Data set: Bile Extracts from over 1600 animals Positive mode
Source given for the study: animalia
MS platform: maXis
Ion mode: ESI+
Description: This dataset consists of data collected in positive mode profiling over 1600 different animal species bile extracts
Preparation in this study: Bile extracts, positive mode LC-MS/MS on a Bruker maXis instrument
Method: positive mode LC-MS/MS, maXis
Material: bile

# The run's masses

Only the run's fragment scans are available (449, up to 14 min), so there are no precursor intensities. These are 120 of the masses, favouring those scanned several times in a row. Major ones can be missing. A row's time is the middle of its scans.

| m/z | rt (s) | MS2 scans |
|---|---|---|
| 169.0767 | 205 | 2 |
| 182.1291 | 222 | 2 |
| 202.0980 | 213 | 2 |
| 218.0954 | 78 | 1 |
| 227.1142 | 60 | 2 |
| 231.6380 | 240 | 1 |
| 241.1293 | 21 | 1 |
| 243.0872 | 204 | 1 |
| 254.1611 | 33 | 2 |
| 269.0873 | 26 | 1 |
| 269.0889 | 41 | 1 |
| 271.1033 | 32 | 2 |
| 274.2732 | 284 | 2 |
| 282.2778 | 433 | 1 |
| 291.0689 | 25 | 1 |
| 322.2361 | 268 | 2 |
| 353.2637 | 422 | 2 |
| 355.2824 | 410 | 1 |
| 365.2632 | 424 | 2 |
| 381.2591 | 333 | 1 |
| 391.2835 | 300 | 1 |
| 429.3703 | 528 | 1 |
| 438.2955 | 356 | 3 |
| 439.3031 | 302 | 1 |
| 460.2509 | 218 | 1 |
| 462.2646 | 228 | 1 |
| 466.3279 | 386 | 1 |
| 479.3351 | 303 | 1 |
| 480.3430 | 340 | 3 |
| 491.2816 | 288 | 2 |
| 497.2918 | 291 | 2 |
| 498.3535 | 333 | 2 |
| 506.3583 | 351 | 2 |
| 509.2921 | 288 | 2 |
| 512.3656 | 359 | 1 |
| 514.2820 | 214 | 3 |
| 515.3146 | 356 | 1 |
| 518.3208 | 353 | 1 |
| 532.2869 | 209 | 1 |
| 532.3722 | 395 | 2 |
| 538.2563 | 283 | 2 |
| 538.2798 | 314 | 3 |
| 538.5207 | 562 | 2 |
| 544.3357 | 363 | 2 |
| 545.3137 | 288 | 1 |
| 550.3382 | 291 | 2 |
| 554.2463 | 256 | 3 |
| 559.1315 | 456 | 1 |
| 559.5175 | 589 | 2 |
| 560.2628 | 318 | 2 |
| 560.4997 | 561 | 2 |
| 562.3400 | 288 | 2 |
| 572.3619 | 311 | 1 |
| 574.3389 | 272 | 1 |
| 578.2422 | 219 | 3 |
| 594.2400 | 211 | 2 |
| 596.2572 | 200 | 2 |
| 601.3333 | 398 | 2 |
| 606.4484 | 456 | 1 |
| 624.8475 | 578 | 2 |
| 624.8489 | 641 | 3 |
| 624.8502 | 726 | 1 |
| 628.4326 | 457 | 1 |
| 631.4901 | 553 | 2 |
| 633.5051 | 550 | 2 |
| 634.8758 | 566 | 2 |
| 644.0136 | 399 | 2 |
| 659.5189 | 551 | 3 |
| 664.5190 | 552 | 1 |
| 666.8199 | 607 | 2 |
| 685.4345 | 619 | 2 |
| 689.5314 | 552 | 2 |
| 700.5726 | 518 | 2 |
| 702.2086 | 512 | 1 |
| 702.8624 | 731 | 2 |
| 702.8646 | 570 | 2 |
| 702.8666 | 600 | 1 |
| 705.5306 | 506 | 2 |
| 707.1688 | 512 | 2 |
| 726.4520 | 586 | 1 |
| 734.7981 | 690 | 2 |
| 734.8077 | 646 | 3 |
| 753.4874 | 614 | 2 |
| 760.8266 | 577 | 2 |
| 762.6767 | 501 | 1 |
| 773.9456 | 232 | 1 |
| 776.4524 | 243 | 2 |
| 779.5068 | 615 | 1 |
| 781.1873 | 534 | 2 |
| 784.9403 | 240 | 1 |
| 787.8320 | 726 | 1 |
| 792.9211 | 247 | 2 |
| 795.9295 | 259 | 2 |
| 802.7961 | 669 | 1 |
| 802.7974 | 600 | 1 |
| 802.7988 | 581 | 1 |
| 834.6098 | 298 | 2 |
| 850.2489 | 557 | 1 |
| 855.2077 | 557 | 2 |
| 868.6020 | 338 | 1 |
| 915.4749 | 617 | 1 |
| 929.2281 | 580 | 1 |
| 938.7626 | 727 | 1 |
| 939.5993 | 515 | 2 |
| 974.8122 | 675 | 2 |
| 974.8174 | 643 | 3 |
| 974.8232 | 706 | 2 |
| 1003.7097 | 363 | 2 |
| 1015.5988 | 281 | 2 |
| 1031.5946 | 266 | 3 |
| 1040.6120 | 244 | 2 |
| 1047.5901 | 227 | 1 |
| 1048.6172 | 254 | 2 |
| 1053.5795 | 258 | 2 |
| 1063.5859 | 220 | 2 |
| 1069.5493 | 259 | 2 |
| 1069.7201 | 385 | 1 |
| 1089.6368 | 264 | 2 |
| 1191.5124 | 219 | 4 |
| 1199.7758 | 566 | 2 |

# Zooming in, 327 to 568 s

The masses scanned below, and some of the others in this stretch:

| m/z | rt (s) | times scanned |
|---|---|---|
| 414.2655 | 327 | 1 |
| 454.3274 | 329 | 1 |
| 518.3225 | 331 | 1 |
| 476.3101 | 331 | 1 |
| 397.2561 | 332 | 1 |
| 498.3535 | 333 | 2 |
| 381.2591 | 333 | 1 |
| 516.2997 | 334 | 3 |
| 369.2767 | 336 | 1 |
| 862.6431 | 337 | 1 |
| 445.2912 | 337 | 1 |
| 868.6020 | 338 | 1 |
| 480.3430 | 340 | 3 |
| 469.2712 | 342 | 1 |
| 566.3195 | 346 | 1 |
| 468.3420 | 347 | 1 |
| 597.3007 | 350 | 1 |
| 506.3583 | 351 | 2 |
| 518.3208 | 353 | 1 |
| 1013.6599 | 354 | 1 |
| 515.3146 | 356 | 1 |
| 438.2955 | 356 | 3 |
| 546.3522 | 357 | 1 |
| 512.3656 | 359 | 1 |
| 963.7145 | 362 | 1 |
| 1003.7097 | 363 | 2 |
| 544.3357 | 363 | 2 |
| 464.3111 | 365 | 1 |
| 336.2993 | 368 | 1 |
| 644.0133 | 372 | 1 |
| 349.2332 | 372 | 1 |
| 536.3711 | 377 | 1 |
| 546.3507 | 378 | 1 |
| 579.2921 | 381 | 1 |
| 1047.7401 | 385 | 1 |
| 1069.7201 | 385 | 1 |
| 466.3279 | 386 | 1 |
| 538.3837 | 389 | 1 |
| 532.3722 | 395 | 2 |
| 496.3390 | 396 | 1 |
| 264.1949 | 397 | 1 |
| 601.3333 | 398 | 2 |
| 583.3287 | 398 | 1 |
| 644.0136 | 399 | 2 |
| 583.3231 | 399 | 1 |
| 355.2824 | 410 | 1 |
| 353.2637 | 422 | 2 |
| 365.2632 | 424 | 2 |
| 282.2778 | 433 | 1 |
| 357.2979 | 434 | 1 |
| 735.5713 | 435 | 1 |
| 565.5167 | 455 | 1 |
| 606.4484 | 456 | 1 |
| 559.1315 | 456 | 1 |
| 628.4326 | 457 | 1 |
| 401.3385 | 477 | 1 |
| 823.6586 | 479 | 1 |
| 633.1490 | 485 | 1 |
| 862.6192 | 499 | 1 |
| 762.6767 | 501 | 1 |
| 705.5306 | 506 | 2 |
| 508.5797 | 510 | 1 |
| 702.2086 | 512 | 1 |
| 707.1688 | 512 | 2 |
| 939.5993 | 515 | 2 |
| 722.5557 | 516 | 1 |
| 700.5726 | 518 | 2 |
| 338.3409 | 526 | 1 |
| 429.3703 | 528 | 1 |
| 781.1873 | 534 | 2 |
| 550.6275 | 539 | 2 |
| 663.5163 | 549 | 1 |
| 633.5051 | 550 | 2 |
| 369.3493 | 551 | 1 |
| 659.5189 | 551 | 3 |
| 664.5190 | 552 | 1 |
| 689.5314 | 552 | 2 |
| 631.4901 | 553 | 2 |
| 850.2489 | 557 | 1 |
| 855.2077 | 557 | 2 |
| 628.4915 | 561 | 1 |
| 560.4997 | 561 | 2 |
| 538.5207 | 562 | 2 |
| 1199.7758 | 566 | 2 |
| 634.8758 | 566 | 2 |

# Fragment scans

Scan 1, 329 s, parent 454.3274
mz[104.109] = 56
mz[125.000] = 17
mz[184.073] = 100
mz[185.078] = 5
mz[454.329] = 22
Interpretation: Probably LPC O-14:0, C22H48NO6P, as [M+H]+.
Peak assignments: 104.109 C5H14NO+; 125.000 C2H6O4P+; 184.073 C5H15NO4P+; 454.329 C22H49NO6P+ (precursor)

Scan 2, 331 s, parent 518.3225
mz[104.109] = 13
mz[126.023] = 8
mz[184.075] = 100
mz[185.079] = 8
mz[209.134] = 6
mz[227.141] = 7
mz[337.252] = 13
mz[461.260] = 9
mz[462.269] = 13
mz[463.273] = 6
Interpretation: Tentatively the lipid LPC 18:3 or its isomer PC O-18:3 (C26H48NO7P, [M+H]+).
Peak assignments: 104.109 C5H14NO+; 209.134 C16H17+

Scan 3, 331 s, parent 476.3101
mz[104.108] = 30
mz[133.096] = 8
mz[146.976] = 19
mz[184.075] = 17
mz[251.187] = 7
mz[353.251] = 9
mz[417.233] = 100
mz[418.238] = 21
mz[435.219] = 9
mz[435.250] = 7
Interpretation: Appears at about the same time as scan 1, and together they fit one molecule, C22H48NO6P, as [M+H]+ there and [M+Na]+ here. So this ion is probably C22H48NNaO6P+.

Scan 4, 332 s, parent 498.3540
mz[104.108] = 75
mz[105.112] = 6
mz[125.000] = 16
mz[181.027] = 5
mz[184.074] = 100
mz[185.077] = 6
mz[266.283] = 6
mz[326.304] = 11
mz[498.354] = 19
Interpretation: Tentatively 1-O-(1-hydroxyhexadecyl)-glycero-3-phosphocholine, CCCCCCCCCCCCCCCC(O)OCC(O)COP(=O)([O-])OCC[N+](C)(C)C or a related isomer (C24H52NO7P, [M+H]+). Class: Glycerophospholipids.
Peak assignments: 104.108 C5H14NO+; 125.000 C2H6O4P+; 266.283 C18H36N+; 326.304 C20H40NO2+; 498.354 C24H53NO7P+ (precursor)

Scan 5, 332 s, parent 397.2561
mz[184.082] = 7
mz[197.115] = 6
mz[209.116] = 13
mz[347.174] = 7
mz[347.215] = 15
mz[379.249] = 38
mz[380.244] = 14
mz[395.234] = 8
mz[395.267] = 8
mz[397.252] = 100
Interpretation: Tentative composition C20H38NaO6+. A better scan would help confirm this.

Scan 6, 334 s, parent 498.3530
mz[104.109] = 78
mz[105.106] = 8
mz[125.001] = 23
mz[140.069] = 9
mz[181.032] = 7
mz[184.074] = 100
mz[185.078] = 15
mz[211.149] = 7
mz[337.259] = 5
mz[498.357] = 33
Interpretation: Tentatively 1-O-(1-hydroxyhexadecyl)-glycero-3-phosphocholine, CCCCCCCCCCCCCCCC(O)OCC(O)COP(=O)([O-])OCC[N+](C)(C)C or a related isomer (C24H52NO7P, [M+H]+). Class: Glycerophospholipids.
Peak assignments: 125.001 C2H6O4P+; 184.074 C5H15NO4P+; 211.149 C16H19+; 498.357 C24H53NO7P+ (precursor)

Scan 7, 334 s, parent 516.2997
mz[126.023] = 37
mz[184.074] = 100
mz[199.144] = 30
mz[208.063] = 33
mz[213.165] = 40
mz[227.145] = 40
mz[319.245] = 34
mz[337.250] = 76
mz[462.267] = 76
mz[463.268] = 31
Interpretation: Best formula C26H45NO7S as [M+H]+; not identified further.
Peak assignments: 126.023 C2H8NO3S+; 337.250 C24H33O+; 462.267 C26H40NO4S+ (loss of 3 H2O)

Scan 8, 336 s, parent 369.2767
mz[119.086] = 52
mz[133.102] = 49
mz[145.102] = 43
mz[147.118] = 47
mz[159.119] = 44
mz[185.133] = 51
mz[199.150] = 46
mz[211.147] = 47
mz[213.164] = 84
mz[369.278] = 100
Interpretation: The ion is C25H37O2+. Class: Steroids and steroid derivatives.
Peak assignments: 119.086 C9H11+; 133.102 C10H13+; 145.102 C11H13+; 147.118 C11H15+; 185.133 C14H17+; 199.150 C15H19+; 211.147 C16H19+; 213.164 C16H21+; 369.278 C25H37O2+ (precursor)

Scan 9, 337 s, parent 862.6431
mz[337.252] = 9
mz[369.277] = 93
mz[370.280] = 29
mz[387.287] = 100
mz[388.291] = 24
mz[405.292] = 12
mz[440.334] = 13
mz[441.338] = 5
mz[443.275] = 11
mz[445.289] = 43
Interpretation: Tentative composition C50H88NO10+. This ion alone may not settle the call.
Peak assignments: 337.252 C24H33O+; 369.277 C25H37O2+; 387.287 C25H39O3+; 445.289 C34H37+

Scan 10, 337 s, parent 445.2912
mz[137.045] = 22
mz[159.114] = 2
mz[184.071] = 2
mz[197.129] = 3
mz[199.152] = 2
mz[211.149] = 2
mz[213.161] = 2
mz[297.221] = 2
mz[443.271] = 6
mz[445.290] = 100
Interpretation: Tentative composition C25H42NaO5+. A better scan would help confirm this.
Peak assignments: 137.045 C4H9O5+; 211.149 C16H19+; 297.221 C19H30NaO+; 445.290 C25H42NaO5+ (precursor)
Chance of each structure for C25H42O5 [M+Na]+: Cholic Acid, Methyl Ester, COC(=O)CCC(C)C1CCC2C3C(O)CC4CC(O)CCC4(C)C3CC(O)C12C 5%; CC(CCC(=O)O)C1CCC2C1(C)C(O)CC1C3(C)CCC(O)CC3CC(O)C12C 3%; Homocholic acid, CC(CCCC(=O)O)C1CCC2C3C(O)CC4CC(O)CCC4(C)C3CC(O)C12C 3%; none of these 89%

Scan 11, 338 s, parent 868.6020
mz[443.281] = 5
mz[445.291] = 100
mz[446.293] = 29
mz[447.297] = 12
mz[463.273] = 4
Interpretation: Tentative composition C50H84NaO10+. What was isolated is the M+1 isotope of that ion.

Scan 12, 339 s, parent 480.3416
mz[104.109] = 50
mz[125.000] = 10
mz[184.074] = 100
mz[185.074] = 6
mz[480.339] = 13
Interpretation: C24H51NO6P+; most likely C24H50NO6P as [M+H]+. No structure assigned. Class: Glycerophospholipids.
Peak assignments: 125.000 C2H6O4P+

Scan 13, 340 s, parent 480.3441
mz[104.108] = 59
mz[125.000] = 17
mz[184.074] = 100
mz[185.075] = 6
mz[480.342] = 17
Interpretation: C24H51NO6P+; most likely C24H50NO6P as [M+H]+. No structure assigned. Class: Glycerophospholipids.
Peak assignments: 104.108 C5H14NO+; 125.000 C2H6O4P+; 480.342 C24H51NO6P+ (precursor)

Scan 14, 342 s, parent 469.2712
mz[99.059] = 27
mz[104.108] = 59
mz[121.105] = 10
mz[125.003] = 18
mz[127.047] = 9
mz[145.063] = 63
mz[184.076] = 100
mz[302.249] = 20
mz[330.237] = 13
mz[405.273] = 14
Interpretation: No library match. Formula: undetermined. Fragments with one fitting formula: 104.108 C5H14NO+.

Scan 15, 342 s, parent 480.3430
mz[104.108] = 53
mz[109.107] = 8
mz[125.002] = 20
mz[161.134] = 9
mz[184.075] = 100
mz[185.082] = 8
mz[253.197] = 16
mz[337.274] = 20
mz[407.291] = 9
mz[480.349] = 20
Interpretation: Tentative composition C24H51NO6P+. Class: Glycerophospholipids.
Peak assignments: 104.108 C5H14NO+; 161.134 C12H17+; 253.197 C19H25+; 337.274 C21H37O3+; 407.291 C21H44O5P+ (loss of C3H7NO); 480.349 C24H51NO6P+ (precursor)

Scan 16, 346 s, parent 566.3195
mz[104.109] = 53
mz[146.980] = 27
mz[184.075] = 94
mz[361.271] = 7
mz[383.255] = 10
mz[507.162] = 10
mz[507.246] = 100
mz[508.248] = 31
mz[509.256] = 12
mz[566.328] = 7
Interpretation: The ion is C28H50NNaO7P+. Class: Glycerophospholipids.
Peak assignments: 104.109 C5H14NO+; 507.246 C25H41NaO7P+ (loss of C3H9N); 566.328 C28H50NNaO7P+ (precursor)

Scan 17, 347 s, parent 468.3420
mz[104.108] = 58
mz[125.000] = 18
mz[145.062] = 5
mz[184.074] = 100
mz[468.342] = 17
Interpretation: Tentatively the lipid LPC O-15:0 (C23H50NO6P, [M+H]+).
Peak assignments: 104.108 C5H14NO+; 125.000 C2H6O4P+; 184.074 C5H15NO4P+; 468.342 C23H51NO6P+ (precursor)

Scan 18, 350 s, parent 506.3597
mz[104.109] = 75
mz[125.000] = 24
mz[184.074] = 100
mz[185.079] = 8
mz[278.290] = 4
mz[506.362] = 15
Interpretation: Probably LPC O-18:2, C26H52NO6P, as [M+H]+.
Peak assignments: 125.000 C2H6O4P+; 506.362 C26H53NO6P+ (precursor)

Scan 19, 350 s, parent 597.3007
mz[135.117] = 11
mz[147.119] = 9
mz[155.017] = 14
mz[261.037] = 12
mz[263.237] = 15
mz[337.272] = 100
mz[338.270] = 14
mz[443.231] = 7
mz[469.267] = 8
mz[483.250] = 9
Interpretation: Tentatively the lipid LPI 18:2 (C27H49O12P, [M+H]+).
Peak assignments: 135.117 C10H15+; 147.119 C11H15+; 263.237 C18H31O+; 337.272 C21H37O3+; 443.231 C22H35O9+; 483.250 C25H40O7P+

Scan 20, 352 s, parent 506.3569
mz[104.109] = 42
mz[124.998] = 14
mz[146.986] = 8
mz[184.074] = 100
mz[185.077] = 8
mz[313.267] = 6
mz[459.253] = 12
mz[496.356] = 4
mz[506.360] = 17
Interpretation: Tentatively the lipid LPC O-18:2 (C26H52NO6P, [M+H]+).
Peak assignments: 104.109 C5H14NO+; 146.986 C4H4O4P+; 506.360 C26H53NO6P+ (precursor)

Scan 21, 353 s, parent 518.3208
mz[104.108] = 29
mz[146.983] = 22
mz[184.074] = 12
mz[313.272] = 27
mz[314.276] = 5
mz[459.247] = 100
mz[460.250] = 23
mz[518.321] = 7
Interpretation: [M+Na]+ of LPC 16:0, C24H50NO7P.
Peak assignments: 104.108 C5H14NO+; 313.272 C19H37O3+; 459.247 C21H41NaO7P+ (loss of C3H9N); 518.321 C24H50NNaO7P+ (precursor)

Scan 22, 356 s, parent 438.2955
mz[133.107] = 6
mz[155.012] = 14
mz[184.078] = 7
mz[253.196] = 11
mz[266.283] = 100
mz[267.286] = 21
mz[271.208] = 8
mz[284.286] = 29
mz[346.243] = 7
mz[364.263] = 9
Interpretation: Tentative composition C21H45NO6P+.
Peak assignments: 266.283 C18H36N+; 271.208 C19H27O+; 364.263 C18H39NO4P+ (loss of C3H6O2)

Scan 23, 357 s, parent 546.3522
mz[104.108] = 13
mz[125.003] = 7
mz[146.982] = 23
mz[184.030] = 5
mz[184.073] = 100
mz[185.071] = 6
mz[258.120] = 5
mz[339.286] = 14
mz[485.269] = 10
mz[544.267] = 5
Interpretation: Tentatively the lipid LPC 20:3 (C28H52NO7P, [M+H]+).
Peak assignments: 104.108 C5H14NO+; 184.073 C5H15NO4P+; 339.286 C21H39O3+

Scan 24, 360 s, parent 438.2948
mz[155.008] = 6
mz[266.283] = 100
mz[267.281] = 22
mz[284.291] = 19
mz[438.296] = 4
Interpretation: Tentatively the lipid LPE O-16:1 (C21H44NO6P, [M+H]+). A better scan would help confirm this.
Peak assignments: 266.283 C18H36N+; 438.296 C21H45NO6P+ (precursor)

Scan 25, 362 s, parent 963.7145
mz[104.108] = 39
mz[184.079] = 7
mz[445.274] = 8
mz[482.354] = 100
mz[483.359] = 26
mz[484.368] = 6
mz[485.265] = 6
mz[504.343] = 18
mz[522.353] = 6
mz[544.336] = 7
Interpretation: Probably LPC O-16:0, C24H52NO6P, as [2M+H]+. This ion alone may not settle the call.
Peak assignments: 104.108 C5H14NO+

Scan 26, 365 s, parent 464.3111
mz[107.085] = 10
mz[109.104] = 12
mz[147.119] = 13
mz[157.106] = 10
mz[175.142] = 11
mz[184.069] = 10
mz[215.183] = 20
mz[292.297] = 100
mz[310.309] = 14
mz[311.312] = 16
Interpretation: C23H47NO6P+; most likely C23H46NO6P as [M+H]+. No structure assigned. A better scan would help confirm this.
Peak assignments: 107.085 C8H11+; 292.297 C20H38N+; 310.309 C20H40NO+

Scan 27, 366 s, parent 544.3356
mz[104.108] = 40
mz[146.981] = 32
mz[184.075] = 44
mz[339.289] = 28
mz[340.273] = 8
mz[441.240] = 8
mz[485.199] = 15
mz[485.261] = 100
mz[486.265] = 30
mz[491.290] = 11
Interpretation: C26H52NNaO7P+; most likely C26H52NO7P as [M+Na]+. No structure assigned. Class: Glycerophospholipids.
Peak assignments: 104.108 C5H14NO+; 146.981 C2H5NaO4P+; 441.240 C21H39NaO6P+; 485.261 C23H43NaO7P+ (loss of C3H9N)

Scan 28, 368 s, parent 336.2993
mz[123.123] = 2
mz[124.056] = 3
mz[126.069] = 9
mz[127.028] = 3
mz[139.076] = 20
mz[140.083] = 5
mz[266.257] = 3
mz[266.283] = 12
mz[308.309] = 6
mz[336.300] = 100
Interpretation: C20H38N3O+; most likely C20H37N3O as [M+H]+. No structure assigned.
Peak assignments: 140.083 C6H10N3O+; 266.257 C16H32N3+ (loss of C4H6O); 266.283 C18H36N+ (loss of C2H2N2O); 308.309 C19H38N3+ (loss of CO); 336.300 C20H38N3O+ (precursor)

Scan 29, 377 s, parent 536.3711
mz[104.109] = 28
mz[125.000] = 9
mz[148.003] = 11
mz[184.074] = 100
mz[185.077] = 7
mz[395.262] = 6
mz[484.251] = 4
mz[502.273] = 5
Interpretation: Tentatively the lipid LPC 19:1 (C27H54NO7P, [M+H]+).
Peak assignments: 125.000 C2H6O4P+

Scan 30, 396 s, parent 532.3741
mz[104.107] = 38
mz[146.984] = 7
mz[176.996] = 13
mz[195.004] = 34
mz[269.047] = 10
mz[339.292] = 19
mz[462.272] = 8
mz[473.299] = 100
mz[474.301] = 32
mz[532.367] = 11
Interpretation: Tentatively the lipid LPC O-18:0 (C26H56NO6P, [M+Na]+).
Peak assignments: 104.107 C5H14NO+; 146.984 C4H4O4P+; 339.292 C21H39O3+; 473.299 C23H47NaO6P+ (loss of C3H9N)

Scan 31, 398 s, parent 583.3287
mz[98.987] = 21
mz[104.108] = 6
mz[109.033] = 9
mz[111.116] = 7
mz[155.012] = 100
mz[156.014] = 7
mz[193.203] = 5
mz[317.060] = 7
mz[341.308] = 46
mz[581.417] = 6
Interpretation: Probably LPI 18:0, C27H53O12P, as [M+H-H2O]+.
Peak assignments: 111.116 C8H15+; 341.308 C21H41O3+

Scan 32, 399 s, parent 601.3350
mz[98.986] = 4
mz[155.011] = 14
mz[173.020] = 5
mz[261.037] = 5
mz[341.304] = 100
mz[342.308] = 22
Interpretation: Probably LPI 18:0, C27H53O12P, as [M+H]+.
Peak assignments: 98.986 H4O4P+; 155.011 C3H8O5P+; 173.020 C3H10O6P+; 341.304 C21H41O3+

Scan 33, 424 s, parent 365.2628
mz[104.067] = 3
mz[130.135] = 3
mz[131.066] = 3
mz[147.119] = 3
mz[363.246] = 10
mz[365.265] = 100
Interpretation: The ion is C20H38NaO4+. This ion alone may not settle the call.

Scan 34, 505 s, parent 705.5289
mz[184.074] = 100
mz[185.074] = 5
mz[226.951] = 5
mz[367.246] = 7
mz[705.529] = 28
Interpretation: Tentative composition C39H75N2NaO5P+. This ion alone may not settle the call.

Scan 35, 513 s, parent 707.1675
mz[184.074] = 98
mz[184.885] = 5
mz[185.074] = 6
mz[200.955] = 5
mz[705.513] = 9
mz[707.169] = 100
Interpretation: Likely siloxane background ion. A better scan would help confirm this.

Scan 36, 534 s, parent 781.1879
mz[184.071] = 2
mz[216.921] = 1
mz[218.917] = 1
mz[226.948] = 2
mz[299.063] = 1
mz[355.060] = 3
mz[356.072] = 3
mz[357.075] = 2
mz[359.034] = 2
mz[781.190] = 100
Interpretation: Likely siloxane background ion. A better scan would help confirm this.

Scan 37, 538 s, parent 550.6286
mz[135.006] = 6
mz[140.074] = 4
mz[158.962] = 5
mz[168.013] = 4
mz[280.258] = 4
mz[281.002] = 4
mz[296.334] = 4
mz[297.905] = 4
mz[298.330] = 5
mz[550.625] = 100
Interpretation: Tentative composition C38H80N+. A better scan would help confirm this.

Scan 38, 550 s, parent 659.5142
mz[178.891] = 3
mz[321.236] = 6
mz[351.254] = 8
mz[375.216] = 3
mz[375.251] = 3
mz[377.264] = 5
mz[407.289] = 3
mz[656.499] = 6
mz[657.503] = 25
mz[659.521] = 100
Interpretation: Tentative composition C39H72NaO6+. A better scan would help confirm this.

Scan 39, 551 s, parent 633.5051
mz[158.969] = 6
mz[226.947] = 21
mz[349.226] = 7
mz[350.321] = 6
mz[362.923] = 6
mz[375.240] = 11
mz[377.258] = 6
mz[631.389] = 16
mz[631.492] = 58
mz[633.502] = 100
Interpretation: Tentative composition C39H69O6+. A better scan would help confirm this.

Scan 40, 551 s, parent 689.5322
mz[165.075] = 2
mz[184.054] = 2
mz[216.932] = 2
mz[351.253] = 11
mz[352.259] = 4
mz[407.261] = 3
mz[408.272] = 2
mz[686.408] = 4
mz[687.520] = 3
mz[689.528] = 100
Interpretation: The ion is C40H74NaO7+. A better scan would help confirm this.

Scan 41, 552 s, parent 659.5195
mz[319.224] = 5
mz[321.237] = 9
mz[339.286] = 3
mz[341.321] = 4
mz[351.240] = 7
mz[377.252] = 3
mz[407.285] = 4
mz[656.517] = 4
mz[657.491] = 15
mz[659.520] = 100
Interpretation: The ion is C39H72NaO6+. A better scan would help confirm this.

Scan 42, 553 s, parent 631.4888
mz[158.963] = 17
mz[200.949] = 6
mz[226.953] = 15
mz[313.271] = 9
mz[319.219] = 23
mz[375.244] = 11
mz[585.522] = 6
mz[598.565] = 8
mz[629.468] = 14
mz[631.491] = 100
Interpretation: Tentative composition C37H68NaO6+. A better scan would help confirm this.

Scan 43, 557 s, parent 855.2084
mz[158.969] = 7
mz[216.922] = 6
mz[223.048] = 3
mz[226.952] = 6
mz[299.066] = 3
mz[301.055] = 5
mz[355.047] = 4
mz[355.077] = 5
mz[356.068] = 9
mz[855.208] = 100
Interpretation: Tentative composition C42H40NaO18+. A better scan would help confirm this.
Peak assignments: 223.048 C7H11O8+; 299.066 C18H12NaO3+; 855.208 C42H40NaO18+ (precursor)

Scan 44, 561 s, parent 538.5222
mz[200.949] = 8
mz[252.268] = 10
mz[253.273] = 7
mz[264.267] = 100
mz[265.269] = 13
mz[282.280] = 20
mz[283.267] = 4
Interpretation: Lipid Cer 18:1;O2/16:0 (C34H67NO3, [M+H]+), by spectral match.
Peak assignments: 252.268 C17H34N+; 264.267 C18H34N+; 282.280 C18H36NO+

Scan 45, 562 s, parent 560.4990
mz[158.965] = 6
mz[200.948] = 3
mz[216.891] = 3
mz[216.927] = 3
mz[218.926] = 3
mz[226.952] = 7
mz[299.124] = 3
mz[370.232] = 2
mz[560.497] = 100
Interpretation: Comes out with scan 44, and together they fit one molecule, C34H67NO3, as [M+H]+ there and [M+Na]+ here. So this ion is probably C34H67NNaO3+.

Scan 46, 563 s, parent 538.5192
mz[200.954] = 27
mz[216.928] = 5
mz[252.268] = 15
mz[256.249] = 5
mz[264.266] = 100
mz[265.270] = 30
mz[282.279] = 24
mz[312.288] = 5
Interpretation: Level 3: Cer 18:1;O2/16:0 | C34H67NO3 | [M+H]+.
Peak assignments: 252.268 C17H34N+; 264.266 C18H34N+; 282.279 C18H36NO+; 312.288 C19H38NO2+

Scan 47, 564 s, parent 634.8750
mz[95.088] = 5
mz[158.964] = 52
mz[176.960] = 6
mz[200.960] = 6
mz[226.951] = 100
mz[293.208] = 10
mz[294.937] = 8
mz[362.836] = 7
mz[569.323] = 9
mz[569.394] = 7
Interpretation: Likely salt cluster ion.

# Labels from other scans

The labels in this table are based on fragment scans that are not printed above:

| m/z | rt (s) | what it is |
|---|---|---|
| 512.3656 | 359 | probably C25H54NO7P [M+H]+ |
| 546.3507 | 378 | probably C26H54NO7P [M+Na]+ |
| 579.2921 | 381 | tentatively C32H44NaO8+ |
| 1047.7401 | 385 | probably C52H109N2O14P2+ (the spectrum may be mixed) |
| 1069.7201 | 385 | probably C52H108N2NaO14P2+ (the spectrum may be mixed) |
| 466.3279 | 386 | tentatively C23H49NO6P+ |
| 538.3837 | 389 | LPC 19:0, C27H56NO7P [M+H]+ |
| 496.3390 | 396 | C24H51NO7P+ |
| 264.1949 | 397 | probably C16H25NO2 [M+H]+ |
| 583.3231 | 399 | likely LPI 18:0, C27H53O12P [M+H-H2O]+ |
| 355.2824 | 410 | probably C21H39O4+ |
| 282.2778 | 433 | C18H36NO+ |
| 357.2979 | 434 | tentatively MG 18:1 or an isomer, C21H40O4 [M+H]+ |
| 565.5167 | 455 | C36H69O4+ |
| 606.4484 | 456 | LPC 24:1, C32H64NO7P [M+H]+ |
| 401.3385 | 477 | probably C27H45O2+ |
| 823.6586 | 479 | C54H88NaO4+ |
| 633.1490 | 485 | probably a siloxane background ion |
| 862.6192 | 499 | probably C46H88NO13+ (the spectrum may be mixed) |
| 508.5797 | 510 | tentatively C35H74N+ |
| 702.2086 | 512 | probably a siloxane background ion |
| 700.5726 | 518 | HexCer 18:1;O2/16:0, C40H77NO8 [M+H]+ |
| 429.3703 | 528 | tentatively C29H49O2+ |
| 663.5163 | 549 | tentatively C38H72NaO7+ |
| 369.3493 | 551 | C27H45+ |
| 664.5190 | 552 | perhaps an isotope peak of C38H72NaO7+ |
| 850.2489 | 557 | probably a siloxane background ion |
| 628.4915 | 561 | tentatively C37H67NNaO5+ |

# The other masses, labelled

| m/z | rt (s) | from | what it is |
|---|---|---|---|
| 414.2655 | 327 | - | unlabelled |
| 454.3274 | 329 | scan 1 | likely LPC O-14:0, C22H48NO6P [M+H]+ |
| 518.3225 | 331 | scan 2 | tentatively LPC 18:3 or its isomer PC O-18:3, C26H48NO7P [M+H]+ |
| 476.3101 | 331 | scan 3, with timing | probably [M+Na]+ of the molecule that gives 454.3274 (likely LPC O-14:0) |
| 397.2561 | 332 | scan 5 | tentatively C20H38NaO6+ |
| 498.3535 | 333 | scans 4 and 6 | tentatively 1-O-(1-hydroxyhexadecyl)-glycero-3-phosphocholine or an isomer, C24H52NO7P [M+H]+ |
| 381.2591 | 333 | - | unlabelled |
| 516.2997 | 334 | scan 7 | probably C26H45NO7S [M+H]+ |
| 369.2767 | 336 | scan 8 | C25H37O2+ |
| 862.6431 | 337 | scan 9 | tentatively C50H88NO10+ |
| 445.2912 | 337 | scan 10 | tentatively C25H42NaO5+ |
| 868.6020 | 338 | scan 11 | perhaps an isotope peak of C50H84NaO10+ |
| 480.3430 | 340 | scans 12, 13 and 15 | probably C24H50NO6P [M+H]+ |
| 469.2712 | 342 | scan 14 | unlabelled |
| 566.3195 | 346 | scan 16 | C28H50NNaO7P+ |
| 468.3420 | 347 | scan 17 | tentatively LPC O-15:0, C23H50NO6P [M+H]+ |
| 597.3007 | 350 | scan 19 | tentatively LPI 18:2, C27H49O12P [M+H]+ |
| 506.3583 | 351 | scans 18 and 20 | likely LPC O-18:2, C26H52NO6P [M+H]+ |
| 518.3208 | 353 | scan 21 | LPC 16:0, C24H50NO7P [M+Na]+ |
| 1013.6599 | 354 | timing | probably [2M+Na]+ of the molecule that gives 518.3208 (LPC 16:0) |
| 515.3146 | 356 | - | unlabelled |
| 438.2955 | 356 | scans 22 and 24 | tentatively LPE O-16:1, C21H44NO6P [M+H]+ |
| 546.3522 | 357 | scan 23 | tentatively LPC 20:3, C28H52NO7P [M+H]+ |
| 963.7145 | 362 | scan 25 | likely LPC O-16:0, C24H52NO6P [2M+H]+ |
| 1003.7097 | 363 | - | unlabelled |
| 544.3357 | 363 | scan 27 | probably C26H52NO7P [M+Na]+ |
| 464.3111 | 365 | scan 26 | probably C23H46NO6P [M+H]+ |
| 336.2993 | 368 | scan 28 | probably C20H37N3O [M+H]+ |
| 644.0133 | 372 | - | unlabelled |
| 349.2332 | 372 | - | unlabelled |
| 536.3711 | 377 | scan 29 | tentatively LPC 19:1, C27H54NO7P [M+H]+ |
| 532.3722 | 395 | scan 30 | tentatively LPC O-18:0, C26H56NO6P [M+Na]+ |
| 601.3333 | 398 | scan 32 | likely LPI 18:0, C27H53O12P [M+H]+ |
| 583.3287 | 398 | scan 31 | likely LPI 18:0, C27H53O12P [M+H-H2O]+ |
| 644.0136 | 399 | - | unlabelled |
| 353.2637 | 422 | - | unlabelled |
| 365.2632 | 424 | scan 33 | probably C20H38NaO4+ |
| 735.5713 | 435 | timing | probably [2M+Na]+ of the molecule that gives 357.2979 (tentatively MG 18:1 or an isomer) |
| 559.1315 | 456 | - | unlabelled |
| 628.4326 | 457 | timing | probably [M+Na]+ of the molecule that gives 606.4484 (LPC 24:1) |
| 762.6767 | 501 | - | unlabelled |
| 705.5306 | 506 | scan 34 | tentatively C39H75N2NaO5P+ |
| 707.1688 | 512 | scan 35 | probably a siloxane background ion |
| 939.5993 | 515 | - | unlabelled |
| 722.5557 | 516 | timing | probably [M+Na]+ of the molecule that gives 700.5726 (HexCer 18:1;O2/16:0) |
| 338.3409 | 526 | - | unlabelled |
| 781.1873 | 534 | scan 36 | probably a siloxane background ion |
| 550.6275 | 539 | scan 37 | tentatively C38H80N+ |
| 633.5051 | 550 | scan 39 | tentatively C39H69O6+ |
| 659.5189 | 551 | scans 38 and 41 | tentatively C39H72NaO6+ |
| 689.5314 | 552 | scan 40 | probably C40H74NaO7+ |
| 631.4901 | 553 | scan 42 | tentatively C37H68NaO6+ |
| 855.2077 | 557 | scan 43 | tentatively C42H40NaO18+ |
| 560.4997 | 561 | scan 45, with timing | probably [M+Na]+ of the molecule that gives 538.5207 (putatively Cer 18:1;O2/16:0) |
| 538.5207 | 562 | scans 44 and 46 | putatively Cer 18:1;O2/16:0, C34H67NO3 [M+H]+ |
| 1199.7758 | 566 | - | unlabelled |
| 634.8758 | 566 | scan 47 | probably a salt cluster ion |

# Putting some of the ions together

- At 329 s, 2 masses probably come from one molecule, likely LPC O-14:0 (C22H48NO6P): 454.3274 [M+H]+ and 476.3101 [M+Na]+.
- At 353 s, 2 masses probably come from one molecule, LPC 16:0 (C24H50NO7P): 518.3208 [M+Na]+ and 1013.6599 [2M+Na]+.
- At 434 s, 2 masses probably come from one molecule, tentatively MG 18:1 or an isomer (C21H40O4): 357.2979 [M+H]+ and 735.5713 [2M+Na]+.
- At 456 s, 2 masses probably come from one molecule, LPC 24:1 (C32H64NO7P): 606.4484 [M+H]+ and 628.4326 [M+Na]+.
- At 518 s, 2 masses probably come from one molecule, HexCer 18:1;O2/16:0 (C40H77NO8): 700.5726 [M+H]+ and 722.5557 [M+Na]+.
- At 562 s, 2 masses probably come from one molecule, putatively Cer 18:1;O2/16:0 (C34H67NO3): 538.5207 [M+H]+ and 560.4997 [M+Na]+.